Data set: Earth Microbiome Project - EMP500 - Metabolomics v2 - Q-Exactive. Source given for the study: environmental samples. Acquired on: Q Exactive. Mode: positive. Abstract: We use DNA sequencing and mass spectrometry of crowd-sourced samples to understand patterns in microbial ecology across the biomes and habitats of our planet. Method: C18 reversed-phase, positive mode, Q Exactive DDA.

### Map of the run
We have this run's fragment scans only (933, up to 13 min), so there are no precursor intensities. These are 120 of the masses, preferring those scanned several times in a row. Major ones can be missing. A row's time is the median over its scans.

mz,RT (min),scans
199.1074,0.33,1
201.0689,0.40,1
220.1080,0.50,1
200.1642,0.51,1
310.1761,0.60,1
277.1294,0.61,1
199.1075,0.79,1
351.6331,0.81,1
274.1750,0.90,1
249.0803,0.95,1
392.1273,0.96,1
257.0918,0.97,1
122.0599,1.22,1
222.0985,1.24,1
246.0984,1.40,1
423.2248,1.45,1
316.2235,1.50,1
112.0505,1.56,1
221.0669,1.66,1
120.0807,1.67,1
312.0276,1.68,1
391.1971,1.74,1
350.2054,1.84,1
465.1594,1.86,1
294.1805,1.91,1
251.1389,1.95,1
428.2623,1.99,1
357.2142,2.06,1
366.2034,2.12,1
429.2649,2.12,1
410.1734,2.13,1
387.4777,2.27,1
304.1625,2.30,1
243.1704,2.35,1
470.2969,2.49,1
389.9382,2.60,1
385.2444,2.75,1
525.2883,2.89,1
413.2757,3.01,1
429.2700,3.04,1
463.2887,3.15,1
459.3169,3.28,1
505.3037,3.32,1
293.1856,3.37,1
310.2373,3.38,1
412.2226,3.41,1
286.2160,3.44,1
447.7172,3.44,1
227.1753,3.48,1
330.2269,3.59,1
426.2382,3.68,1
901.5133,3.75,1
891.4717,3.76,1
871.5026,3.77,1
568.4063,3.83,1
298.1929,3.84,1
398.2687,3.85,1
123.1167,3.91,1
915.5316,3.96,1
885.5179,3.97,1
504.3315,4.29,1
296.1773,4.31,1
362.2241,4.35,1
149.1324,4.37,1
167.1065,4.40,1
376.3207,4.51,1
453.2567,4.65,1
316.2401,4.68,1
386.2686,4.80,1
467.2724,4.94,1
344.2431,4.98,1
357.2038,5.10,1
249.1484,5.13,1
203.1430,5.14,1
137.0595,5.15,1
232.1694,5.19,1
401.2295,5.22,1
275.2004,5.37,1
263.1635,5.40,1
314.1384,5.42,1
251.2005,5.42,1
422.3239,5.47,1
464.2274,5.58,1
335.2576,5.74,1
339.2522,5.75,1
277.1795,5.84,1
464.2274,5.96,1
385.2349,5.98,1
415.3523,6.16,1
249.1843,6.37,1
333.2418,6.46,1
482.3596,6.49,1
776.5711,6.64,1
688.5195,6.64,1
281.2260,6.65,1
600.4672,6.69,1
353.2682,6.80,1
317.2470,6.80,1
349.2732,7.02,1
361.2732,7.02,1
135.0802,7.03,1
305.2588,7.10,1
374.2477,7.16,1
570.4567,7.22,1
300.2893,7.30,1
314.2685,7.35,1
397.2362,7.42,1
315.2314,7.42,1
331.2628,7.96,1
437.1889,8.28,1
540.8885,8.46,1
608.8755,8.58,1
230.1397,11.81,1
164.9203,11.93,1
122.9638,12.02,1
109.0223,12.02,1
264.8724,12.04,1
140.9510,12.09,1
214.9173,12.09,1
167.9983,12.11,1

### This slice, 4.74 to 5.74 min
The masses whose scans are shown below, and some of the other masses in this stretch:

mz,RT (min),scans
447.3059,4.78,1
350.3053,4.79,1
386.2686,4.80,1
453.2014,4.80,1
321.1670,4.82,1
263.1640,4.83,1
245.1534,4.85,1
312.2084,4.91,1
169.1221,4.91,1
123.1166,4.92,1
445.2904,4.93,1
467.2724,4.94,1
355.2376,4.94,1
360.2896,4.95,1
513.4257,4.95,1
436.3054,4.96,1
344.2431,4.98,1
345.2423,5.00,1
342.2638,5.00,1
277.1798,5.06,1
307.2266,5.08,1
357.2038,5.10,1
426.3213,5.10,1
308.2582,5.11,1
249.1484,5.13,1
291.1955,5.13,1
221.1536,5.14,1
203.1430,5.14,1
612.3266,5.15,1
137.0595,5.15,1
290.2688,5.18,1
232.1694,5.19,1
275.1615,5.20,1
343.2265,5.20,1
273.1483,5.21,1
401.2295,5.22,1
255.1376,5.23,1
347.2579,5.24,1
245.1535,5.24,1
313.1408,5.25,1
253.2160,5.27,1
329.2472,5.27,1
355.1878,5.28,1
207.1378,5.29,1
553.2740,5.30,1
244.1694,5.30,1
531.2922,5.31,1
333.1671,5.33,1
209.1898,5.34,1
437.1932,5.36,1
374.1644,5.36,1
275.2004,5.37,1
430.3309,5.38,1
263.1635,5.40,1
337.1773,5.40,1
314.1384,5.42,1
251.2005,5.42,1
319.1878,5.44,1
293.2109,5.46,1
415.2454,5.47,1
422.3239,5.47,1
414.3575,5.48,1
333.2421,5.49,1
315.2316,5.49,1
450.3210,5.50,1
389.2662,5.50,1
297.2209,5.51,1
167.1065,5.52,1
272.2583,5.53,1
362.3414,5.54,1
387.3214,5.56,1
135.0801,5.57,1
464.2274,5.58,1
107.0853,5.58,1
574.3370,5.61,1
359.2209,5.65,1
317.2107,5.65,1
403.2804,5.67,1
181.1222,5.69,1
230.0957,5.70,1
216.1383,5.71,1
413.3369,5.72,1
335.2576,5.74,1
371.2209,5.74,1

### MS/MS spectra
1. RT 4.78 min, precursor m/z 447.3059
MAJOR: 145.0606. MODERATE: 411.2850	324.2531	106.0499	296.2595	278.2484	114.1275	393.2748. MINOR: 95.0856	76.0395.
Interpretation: Mass differences fit 2 H2O to 411.2850, 3 H2O to 393.2748. Ranked ion formulas (unconfirmed): C22H43N2O7+ 0.57. Under C22H43N2O7+: fragment formulas: 411.2850 C22H39N2O5+, 393.2748 C22H37N2O4+, 324.2531 C19H34NO3+, 278.2484 C18H32NO+, 145.0606 C5H9N2O3+, 114.1275 C7H16N+, 106.0499 C3H8NO3+, 95.0856 C7H11+, 76.0395 C2H6NO2+. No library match.

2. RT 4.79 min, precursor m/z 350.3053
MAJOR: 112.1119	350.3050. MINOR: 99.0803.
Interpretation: Ion formula C22H40NO2+; adduct and structure open. (p = 1.00).
Fragment ions:
- 99.0803 C6H11O+
- 112.1119 C7H14N+
- 350.3050 precursor

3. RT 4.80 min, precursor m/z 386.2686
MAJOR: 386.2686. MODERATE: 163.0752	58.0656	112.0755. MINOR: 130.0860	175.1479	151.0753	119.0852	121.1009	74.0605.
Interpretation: C24H36NO3+; most likely C24H35NO3 as [M+H]+. No structure assigned. (p = 0.79).
Fragment ions:
- 58.0656 C3H8N+
- 74.0605 C3H8NO+
- 112.0755 C6H10NO+
- 119.0852 C9H11+
- 121.1009 C9H13+
- 130.0860 C6H12NO2+
- 151.0753 C9H11O2+
- 163.0752 C10H11O2+
- 175.1479 C13H19+
- 386.2686 precursor

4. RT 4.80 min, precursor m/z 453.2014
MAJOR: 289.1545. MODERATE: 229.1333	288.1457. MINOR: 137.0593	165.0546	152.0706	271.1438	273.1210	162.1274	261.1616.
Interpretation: Best formula C25H28N2O6 as [M+H]+; not identified further.
Fragment ions:
- 137.0593 C8H9O2+
- 152.0706 C8H10NO2+
- 165.0546 C9H9O3+
- 229.1333 C14H17N2O+
- 271.1438 C16H19N2O2+
- 288.1457 C16H20N2O3+•
- 289.1545 C16H21N2O3+

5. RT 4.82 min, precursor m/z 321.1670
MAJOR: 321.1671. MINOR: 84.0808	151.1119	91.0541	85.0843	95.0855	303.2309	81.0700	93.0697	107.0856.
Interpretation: Small ions: 151.1119 C10H15O+, 107.0856 C8H11+, 95.0855 C7H11+, 93.0697 C7H9+, 91.0541 C7H7+, 84.0808 C5H10N+, 81.0700 C6H9+. No formula scored well. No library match.

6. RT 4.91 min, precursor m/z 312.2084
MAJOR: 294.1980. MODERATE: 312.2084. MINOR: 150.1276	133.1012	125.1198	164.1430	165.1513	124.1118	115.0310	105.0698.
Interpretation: Mass differences fit H2O to 294.1980. Small ions: 164.1430 C11H18N+, 150.1276 C10H16N+, 133.1012 C10H13+, 124.1118 C8H14N+. Ranked ion formulas (unconfirmed): C18H31ClNO+ 0.27. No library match.

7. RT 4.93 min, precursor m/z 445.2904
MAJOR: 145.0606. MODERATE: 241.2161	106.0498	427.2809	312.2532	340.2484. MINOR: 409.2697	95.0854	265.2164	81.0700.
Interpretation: C22H41N2O7+; most likely C22H40N2O7 as [M+H]+. No structure assigned. (p = 0.98). Class: Carboxylic acids and derivatives.
Fragment ions:
- 81.0700 C6H9+
- 95.0854 C7H11+
- 106.0498 C3H8NO3+
- 145.0606 C5H9N2O3+
- 241.2161 C15H29O2+
- 265.2164 C17H29O2+
- 312.2532 C18H34NO3+
- 340.2484 C19H34NO4+
- 409.2697 C22H37N2O5+
- 427.2809 C22H39N2O6+

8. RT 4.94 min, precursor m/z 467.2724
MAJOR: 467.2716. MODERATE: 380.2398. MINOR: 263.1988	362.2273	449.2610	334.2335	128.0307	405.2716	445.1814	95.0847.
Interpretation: Comes out with scan 7, and together they fit one molecule, C22H40N2O7, as [M+H]+ there and [M+Na]+ here. So this ion is probably C22H40N2NaO7+.
Fragment ions:
- 95.0847 C7H11+
- 128.0307 C3H7NNaO3+
- 263.1988 C15H28NaO2+
- 380.2398 C19H35NNaO5+
- 405.2716 C21H38N2NaO4+
- 449.2610 C22H38N2NaO6+
- 467.2716 precursor

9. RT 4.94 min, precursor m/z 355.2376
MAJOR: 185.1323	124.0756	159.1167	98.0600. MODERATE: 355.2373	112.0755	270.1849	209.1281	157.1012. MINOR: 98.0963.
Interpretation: Tentative composition C22H31N2O2+. (p = 0.77).
Fragment ions:
- 98.0600 C5H8NO+
- 98.0963 C6H12N+
- 112.0755 C6H10NO+
- 124.0756 C7H10NO+
- 157.1012 C12H13+
- 159.1167 C12H15+
- 185.1323 C14H17+
- 209.1281 C11H17N2O2+
- 270.1849 C18H24NO+
- 355.2373 precursor

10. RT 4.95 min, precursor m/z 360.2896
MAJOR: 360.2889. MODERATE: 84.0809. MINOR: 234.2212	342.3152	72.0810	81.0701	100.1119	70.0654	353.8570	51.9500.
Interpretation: Ion formula C23H38NO2+; adduct and structure open. (p = 0.99).
Structure candidates for C23H37NO2 [M+H]+, most likely first:
- CC12CC3OC3CC1CCC1C2CCC2(C)C(O)C(N3CCCC3)CC12: 0.19
- CC12CCC3C(CCC4CC(O)C(N5CCCC5)CC43C)C1CCC2=O: 0.03
- CC12CCC(O)CC1=CCC1C2CCC2(C)C1CC(O)C2N1CCCC1: 0.03
- none of these: 0.75
Fragment ions:
- 70.0654 C4H8N+
- 72.0810 C4H10N+
- 81.0701 C6H9+
- 84.0809 C5H10N+
- 100.1119 C6H14N+
- 234.2212 C16H28N+
- 360.2889 precursor

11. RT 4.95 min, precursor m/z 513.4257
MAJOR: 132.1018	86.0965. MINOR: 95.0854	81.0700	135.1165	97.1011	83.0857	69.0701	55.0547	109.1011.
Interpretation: Ion formula C29H57N2O5+; adduct and structure open. (p = 0.94). Class: Carboxylic acids and derivatives.
Fragment ions:
- 55.0547 C4H7+
- 69.0701 C5H9+
- 81.0700 C6H9+
- 83.0857 C6H11+
- 86.0965 C5H12N+
- 95.0854 C7H11+
- 97.1011 C7H13+
- 109.1011 C8H13+
- 132.1018 C6H14NO2+
- 135.1165 C10H15+

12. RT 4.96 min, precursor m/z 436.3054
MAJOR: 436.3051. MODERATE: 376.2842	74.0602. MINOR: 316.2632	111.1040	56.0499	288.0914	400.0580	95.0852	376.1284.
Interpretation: Tentative composition C25H42NO5+. This ion alone may not settle the call. (p = 0.59).
Fragment ions:
- 56.0499 C3H6N+
- 74.0602 C3H8NO+
- 95.0852 C7H11+
- 316.2632 C21H34NO+
- 376.2842 C23H38NO3+
- 436.3051 precursor

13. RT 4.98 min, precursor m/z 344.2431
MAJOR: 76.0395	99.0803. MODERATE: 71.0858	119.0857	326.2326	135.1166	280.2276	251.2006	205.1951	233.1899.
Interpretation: C18H34NO5+; most likely C18H33NO5 as [M+H]+. No structure assigned. (p = 0.99).
Structure candidates for C18H33NO5 [M+H]+, most likely first:
- 16-(carboxymethylamino)-16-oxohexadecanoic acid, O=C(O)CCCCCCCCCCCCCCC(=O)NCC(=O)O (in silico): 0.14
- O=C(O)CNC(=O)CCCCCCCCC(=O)CCCCCCO (in silico): 0.03
- none of these: 0.83
Fragment ions:
- 71.0858 C5H11+
- 76.0395 C2H6NO2+
- 99.0803 C6H11O+
- 119.0857 C9H11+
- 135.1166 C10H15+
- 205.1951 C15H25+
- 233.1899 C16H25O+
- 251.2006 C16H27O2+
- 280.2276 C17H30NO2+
- 326.2326 C18H32NO4+

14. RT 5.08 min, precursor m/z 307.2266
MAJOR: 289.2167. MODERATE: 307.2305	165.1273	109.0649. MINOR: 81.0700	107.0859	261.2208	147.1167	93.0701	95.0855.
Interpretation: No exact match. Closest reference: Prostaglandin A1, CCCCCC(O)C=CC1C=CC(=O)C1CCCCCCC(=O)O ([M+H-H2O]+ 319.2268), shifted by -12.0000 (-C). Ion formula C19H31O3+. Treat the relationship as a lead only.
Fragment ions:
- 81.0700 C6H9+
- 93.0701 C7H9+
- 95.0855 C7H11+
- 107.0859 C8H11+
- 109.0649 C7H9O+
- 147.1167 C11H15+
- 261.2208 C18H29O+
- 289.2167 C19H29O2+

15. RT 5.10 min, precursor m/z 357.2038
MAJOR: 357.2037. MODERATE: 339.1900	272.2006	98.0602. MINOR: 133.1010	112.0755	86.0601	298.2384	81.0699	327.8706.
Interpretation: Tentative composition C20H30NaO4+. A better scan would help confirm this.

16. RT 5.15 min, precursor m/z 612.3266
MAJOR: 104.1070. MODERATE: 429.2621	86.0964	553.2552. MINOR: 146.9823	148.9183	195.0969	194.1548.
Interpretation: C29H52NNaO9P+; most likely C29H52NO9P as [M+Na]+. No structure assigned. (p = 0.73).
Fragment ions:
- 86.0964 C5H12N+
- 104.1070 C5H14NO+
- 146.9823 C2H5NaO4P+

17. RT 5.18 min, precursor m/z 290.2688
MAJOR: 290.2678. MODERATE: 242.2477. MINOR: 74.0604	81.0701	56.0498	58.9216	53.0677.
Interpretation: Tentatively N,N-bis(2-hydroxyethyl)dodecan-1-amine oxide, CCCCCCCCCCCC[N+]([O-])(CCO)CCO or a related isomer (C16H35NO3, [M+H]+). (p = 0.64).
Fragment ions:
- 56.0498 C3H6N+
- 74.0604 C3H8NO+
- 81.0701 C6H9+
- 242.2477 C15H32NO+
- 290.2678 precursor

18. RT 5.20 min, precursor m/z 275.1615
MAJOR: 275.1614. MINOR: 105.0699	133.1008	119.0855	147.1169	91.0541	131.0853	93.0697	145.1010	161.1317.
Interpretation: Tentative composition C15H24NaO3+. This ion alone may not settle the call. (p = 0.87).
Fragment ions:
- 91.0541 C7H7+
- 93.0697 C7H9+
- 105.0699 C8H9+
- 119.0855 C9H11+
- 131.0853 C10H11+
- 133.1008 C10H13+
- 145.1010 C11H13+
- 147.1169 C11H15+
- 161.1317 C12H17+
- 275.1614 precursor

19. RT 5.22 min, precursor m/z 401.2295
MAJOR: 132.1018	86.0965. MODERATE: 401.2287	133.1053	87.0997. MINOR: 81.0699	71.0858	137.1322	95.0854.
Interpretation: Small ions: 132.1018 C6H14NO2+, 86.0965 C5H12N+, 81.0699 C6H9+. No formula scored well. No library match.

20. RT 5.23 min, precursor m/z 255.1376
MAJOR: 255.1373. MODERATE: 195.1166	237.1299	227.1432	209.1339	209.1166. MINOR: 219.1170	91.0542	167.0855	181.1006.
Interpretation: Ion formula C17H19O2+; adduct and structure open. (p = 1.00).
Fragment ions:
- 91.0542 C7H7+
- 167.0855 C13H11+
- 181.1006 C14H13+
- 195.1166 C15H15+
- 219.1170 C17H15+
- 227.1432 C16H19O+
- 255.1373 precursor

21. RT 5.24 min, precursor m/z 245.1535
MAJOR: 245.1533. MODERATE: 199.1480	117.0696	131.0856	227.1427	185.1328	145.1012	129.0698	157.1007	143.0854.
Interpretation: Mass differences fit H2O to 227.1427, CH2O2 to 199.1480, C2H4O2 to 185.1328. Small ions: 157.1007 C12H13+, 145.1012 C11H13+, 143.0854 C11H11+, 131.0856 C10H11+, 129.0698 C10H9+, 117.0696 C9H9+. No formula scored well. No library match.

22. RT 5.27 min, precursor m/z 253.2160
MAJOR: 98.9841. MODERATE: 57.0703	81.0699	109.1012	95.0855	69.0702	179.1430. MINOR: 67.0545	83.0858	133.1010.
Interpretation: Ion formula C16H29O2+; adduct and structure open. (p = 1.00).
Fragment ions:
- 57.0703 C4H9+
- 67.0545 C5H7+
- 69.0702 C5H9+
- 81.0699 C6H9+
- 83.0858 C6H11+
- 95.0855 C7H11+
- 109.1012 C8H13+
- 133.1010 C10H13+
- 179.1430 C12H19O+

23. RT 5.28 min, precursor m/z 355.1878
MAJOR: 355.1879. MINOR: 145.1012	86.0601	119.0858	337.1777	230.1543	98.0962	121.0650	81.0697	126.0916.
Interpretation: C20H28NaO4+; most likely C20H28O4 as [M+Na]+. No structure assigned. A better scan would help confirm this. (p = 0.89).
Fragment ions:
- 81.0697 C6H9+
- 119.0858 C9H11+
- 121.0650 C8H9O+
- 145.1012 C11H13+
- 337.1777 C20H26NaO3+
- 355.1879 precursor

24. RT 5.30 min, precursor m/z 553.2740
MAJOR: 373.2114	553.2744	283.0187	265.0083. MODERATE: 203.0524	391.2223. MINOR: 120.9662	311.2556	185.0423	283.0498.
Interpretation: Mass differences fit C6H10O5 to 391.2223, C6H12O6 to 373.2114. No formula scored well. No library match.

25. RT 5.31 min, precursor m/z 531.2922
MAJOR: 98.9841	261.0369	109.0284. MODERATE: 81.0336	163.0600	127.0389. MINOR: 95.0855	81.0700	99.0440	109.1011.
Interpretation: Small ions: 163.0600 C6H11O5+, 127.0389 C6H7O3+, 109.1011 C8H13+, 109.0284 C6H5O2+, 99.0440 C5H7O2+, 95.0855 C7H11+, 81.0700 C6H9+, 81.0336 C5H5O+. Ranked ion formulas (unconfirmed): C28H44NaO8+ 0.35. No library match.

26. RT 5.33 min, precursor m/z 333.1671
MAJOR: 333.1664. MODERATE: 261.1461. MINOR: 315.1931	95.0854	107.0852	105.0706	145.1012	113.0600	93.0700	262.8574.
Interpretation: C17H26NaO5+; most likely C17H26O5 as [M+Na]+. No structure assigned. (p = 0.74).
Structure candidates for C17H26O5 [M+Na]+, most likely first:
- CC1CCC2C(C)C(CC=O)OC3OC4(C)CCC1C32OO4: 0.30
- none of these: 0.70
Fragment ions:
- 95.0854 C7H11+
- 107.0852 C8H11+
- 261.1461 C14H22NaO3+
- 333.1664 precursor

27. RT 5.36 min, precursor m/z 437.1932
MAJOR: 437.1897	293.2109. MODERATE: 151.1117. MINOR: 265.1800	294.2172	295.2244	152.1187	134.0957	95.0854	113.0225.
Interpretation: Small ions: 151.1117 C10H15O+, 134.0957 C9H12N+, 95.0854 C7H11+. No formula scored well. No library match.

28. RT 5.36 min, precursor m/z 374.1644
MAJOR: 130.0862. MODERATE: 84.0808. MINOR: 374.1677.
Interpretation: Small ions: 130.0862 C6H12NO2+, 84.0808 C5H10N+. No formula scored well. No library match.

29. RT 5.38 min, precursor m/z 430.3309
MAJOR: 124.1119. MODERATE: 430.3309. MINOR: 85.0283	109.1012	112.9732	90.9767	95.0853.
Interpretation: Ion formula C27H44NO3+; adduct and structure open. (p = 0.99).
Fragment ions:
- 85.0283 C4H5O2+
- 95.0853 C7H11+
- 109.1012 C8H13+
- 124.1119 C8H14N+
- 430.3309 precursor

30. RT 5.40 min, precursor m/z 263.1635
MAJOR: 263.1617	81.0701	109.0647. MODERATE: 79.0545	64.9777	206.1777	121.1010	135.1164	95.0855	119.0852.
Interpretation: Small ions: 135.1164 C10H15+, 121.1010 C9H13+, 119.0852 C9H11+, 109.0647 C7H9O+, 95.0855 C7H11+, 81.0701 C6H9+, 79.0545 C6H7+. No formula scored well. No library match.

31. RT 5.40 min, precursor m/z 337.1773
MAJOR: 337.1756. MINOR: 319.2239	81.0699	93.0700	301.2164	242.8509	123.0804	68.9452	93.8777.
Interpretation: Tentative composition C20H26NaO3+.

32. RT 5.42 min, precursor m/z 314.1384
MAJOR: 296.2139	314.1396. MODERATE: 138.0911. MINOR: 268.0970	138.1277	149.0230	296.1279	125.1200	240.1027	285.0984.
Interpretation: Ion formula C18H20NO4+; adduct and structure open.

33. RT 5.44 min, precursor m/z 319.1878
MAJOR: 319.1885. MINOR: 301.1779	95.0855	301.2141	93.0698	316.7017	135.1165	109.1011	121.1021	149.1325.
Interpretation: Ion formula C17H28NaO4+; adduct and structure open. This ion alone may not settle the call. (p = 0.96).
Fragment ions:
- 93.0698 C7H9+
- 95.0855 C7H11+
- 109.1011 C8H13+
- 135.1165 C10H15+
- 149.1325 C11H17+
- 301.1779 C17H26NaO3+
- 319.1885 precursor

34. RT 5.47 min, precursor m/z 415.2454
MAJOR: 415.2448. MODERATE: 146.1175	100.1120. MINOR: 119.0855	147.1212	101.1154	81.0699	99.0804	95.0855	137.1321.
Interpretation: Small ions: 146.1175 C7H16NO2+, 119.0855 C9H11+, 100.1120 C6H14N+, 81.0699 C6H9+. No formula scored well. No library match.

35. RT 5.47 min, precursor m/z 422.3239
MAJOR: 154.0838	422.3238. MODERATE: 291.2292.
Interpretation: Ion formula C23H45NNaO4+; adduct and structure open. (p = 0.96).
Fragment ions:
- 154.0838 C6H13NNaO2+
- 291.2292 C17H32NaO2+
- 422.3238 precursor

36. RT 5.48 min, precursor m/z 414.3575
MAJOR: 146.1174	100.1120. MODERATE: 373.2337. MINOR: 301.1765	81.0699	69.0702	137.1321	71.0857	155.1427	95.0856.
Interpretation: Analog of 3-hydroxyheptadecanoyl valine (CCCCCCCCCCCCCCC(O)CC(=O)NC(C(=O)O)C(C)C); mass difference +28.0313, +C2H4. That gives C24H47NO4 ([M+H]+). The formula is firmer than the structure.
Fragment ions:
- 69.0702 C5H9+
- 71.0857 C5H11+
- 81.0699 C6H9+
- 95.0856 C7H11+
- 100.1120 C6H14N+
- 137.1321 C10H17+
- 146.1174 C7H16NO2+

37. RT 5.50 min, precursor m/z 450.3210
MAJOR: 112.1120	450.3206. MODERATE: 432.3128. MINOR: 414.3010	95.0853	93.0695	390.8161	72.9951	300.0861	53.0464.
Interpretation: Tentative composition C26H44NO5+. (p = 0.65).
Structure candidates for C26H43NO5 [M+H]+, most likely first:
- COC1C(OC(=O)N2CCCC2C(C)(C)O)CCC2(CO2)C1C1(C)CCC1CC=C(C)C: 0.08
- Glycoursodeoxycholic acid, CC(CCC(=O)NCC(=O)O)C1CCC2C3C(O)CC4CC(O)CCC4(C)C3CCC12C: 0.03
- none of these: 0.89
Fragment ions:
- 93.0695 C7H9+
- 95.0853 C7H11+
- 112.1120 C7H14N+
- 414.3010 C26H40NO3+
- 450.3206 precursor

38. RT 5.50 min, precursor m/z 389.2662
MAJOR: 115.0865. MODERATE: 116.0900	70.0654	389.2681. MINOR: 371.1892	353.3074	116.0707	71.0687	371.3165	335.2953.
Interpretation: Small ions: 116.0707 C5H10NO2+, 115.0865 C5H11N2O+, 70.0654 C4H8N+. No formula scored well. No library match.

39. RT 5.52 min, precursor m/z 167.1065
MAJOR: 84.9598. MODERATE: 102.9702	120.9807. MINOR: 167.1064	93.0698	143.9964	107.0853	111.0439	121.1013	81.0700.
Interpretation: Ion formula C10H15O2+; adduct and structure open. Some main peaks are unassigned, so the spectrum may be mixed.

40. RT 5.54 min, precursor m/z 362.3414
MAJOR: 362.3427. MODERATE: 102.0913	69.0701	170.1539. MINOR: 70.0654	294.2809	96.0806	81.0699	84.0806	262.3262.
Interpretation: Ion formula C24H44NO+; adduct and structure open. (p = 0.99).
Fragment ions:
- 69.0701 C5H9+
- 70.0654 C4H8N+
- 81.0699 C6H9+
- 84.0806 C5H10N+
- 96.0806 C6H10N+
- 102.0913 C5H12NO+
- 170.1539 C10H20NO+
- 362.3427 precursor

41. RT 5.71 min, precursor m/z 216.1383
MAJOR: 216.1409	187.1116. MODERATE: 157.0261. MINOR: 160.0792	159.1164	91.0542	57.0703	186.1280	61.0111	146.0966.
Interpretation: Mass differences fit CH2O to 186.1280. Small ions: 159.1164 C12H15+, 146.0966 C10H12N+, 91.0542 C7H7+, 57.0703 C4H9+. No formula scored well. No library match.

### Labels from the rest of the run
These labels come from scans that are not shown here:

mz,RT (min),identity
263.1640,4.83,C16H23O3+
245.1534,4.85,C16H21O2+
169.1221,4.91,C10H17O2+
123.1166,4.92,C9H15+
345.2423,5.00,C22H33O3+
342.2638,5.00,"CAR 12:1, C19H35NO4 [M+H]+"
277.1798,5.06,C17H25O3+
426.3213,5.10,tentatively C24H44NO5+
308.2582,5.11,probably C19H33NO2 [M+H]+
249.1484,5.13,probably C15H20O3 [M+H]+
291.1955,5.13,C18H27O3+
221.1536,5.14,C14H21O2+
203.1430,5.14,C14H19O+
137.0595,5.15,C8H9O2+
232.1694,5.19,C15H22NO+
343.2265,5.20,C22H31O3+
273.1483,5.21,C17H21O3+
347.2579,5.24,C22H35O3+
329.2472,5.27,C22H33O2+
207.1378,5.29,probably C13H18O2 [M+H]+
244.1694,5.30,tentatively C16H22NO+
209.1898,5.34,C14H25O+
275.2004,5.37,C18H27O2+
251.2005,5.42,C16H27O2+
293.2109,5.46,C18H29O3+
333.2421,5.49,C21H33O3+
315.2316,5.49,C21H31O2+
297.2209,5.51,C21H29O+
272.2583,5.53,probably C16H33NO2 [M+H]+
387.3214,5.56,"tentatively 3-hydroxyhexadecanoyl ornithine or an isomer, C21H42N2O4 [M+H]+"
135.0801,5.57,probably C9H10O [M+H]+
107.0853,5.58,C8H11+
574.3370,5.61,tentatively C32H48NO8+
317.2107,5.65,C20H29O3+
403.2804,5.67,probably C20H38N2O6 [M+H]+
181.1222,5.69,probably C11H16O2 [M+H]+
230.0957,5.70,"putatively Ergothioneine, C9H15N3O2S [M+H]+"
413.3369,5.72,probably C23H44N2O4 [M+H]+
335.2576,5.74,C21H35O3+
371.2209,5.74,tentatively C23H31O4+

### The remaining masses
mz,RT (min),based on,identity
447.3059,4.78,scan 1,not assigned
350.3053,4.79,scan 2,C22H40NO2+
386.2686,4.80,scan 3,probably C24H35NO3 [M+H]+
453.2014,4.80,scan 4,probably C25H28N2O6 [M+H]+
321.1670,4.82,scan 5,not assigned
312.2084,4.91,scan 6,not assigned
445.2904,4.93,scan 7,probably C22H40N2O7 [M+H]+
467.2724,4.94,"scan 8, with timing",probably [M+Na]+ of the molecule that gives 445.2904 (C22H40N2O7)
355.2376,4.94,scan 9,tentatively C22H31N2O2+
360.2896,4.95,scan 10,C23H38NO2+
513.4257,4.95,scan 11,C29H57N2O5+
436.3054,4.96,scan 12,tentatively C25H42NO5+
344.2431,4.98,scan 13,probably C18H33NO5 [M+H]+
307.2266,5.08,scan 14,C19H31O3+
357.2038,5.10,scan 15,tentatively C20H30NaO4+
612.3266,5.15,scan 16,probably C29H52NO9P [M+Na]+
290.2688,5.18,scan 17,"tentatively N,N-bis(2-hydroxyethyl)dodecan-1-amine oxide or an isomer, C16H35NO3 [M+H]+, usually a lab contaminant"
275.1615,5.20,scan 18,tentatively C15H24NaO3+
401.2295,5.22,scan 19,not assigned
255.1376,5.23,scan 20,C17H19O2+
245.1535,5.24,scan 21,not assigned
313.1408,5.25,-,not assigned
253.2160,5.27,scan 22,C16H29O2+
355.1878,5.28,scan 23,probably C20H28O4 [M+Na]+
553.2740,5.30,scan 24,not assigned
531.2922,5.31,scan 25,not assigned
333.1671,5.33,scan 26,probably C17H26O5 [M+Na]+
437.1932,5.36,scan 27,not assigned
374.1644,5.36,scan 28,not assigned
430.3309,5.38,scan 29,C27H44NO3+
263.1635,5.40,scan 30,not assigned
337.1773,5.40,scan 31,tentatively C20H26NaO3+
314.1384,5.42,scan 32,probably C18H20NO4+
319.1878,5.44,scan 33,probably C17H28NaO4+
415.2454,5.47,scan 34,not assigned
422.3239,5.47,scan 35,C23H45NNaO4+
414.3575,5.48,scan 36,probably C24H47NO4 [M+H]+
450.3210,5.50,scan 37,tentatively C26H44NO5+
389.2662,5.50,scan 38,not assigned
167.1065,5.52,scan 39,probably C10H15O2+ (the spectrum may be mixed)
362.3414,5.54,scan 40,C24H44NO+
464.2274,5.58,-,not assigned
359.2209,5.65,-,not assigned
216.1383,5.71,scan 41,not assigned

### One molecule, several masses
- At 4.93 min, 2 masses probably come from one molecule, C22H40N2O7: 445.2904 [M+H]+ and 467.2724 [M+Na]+.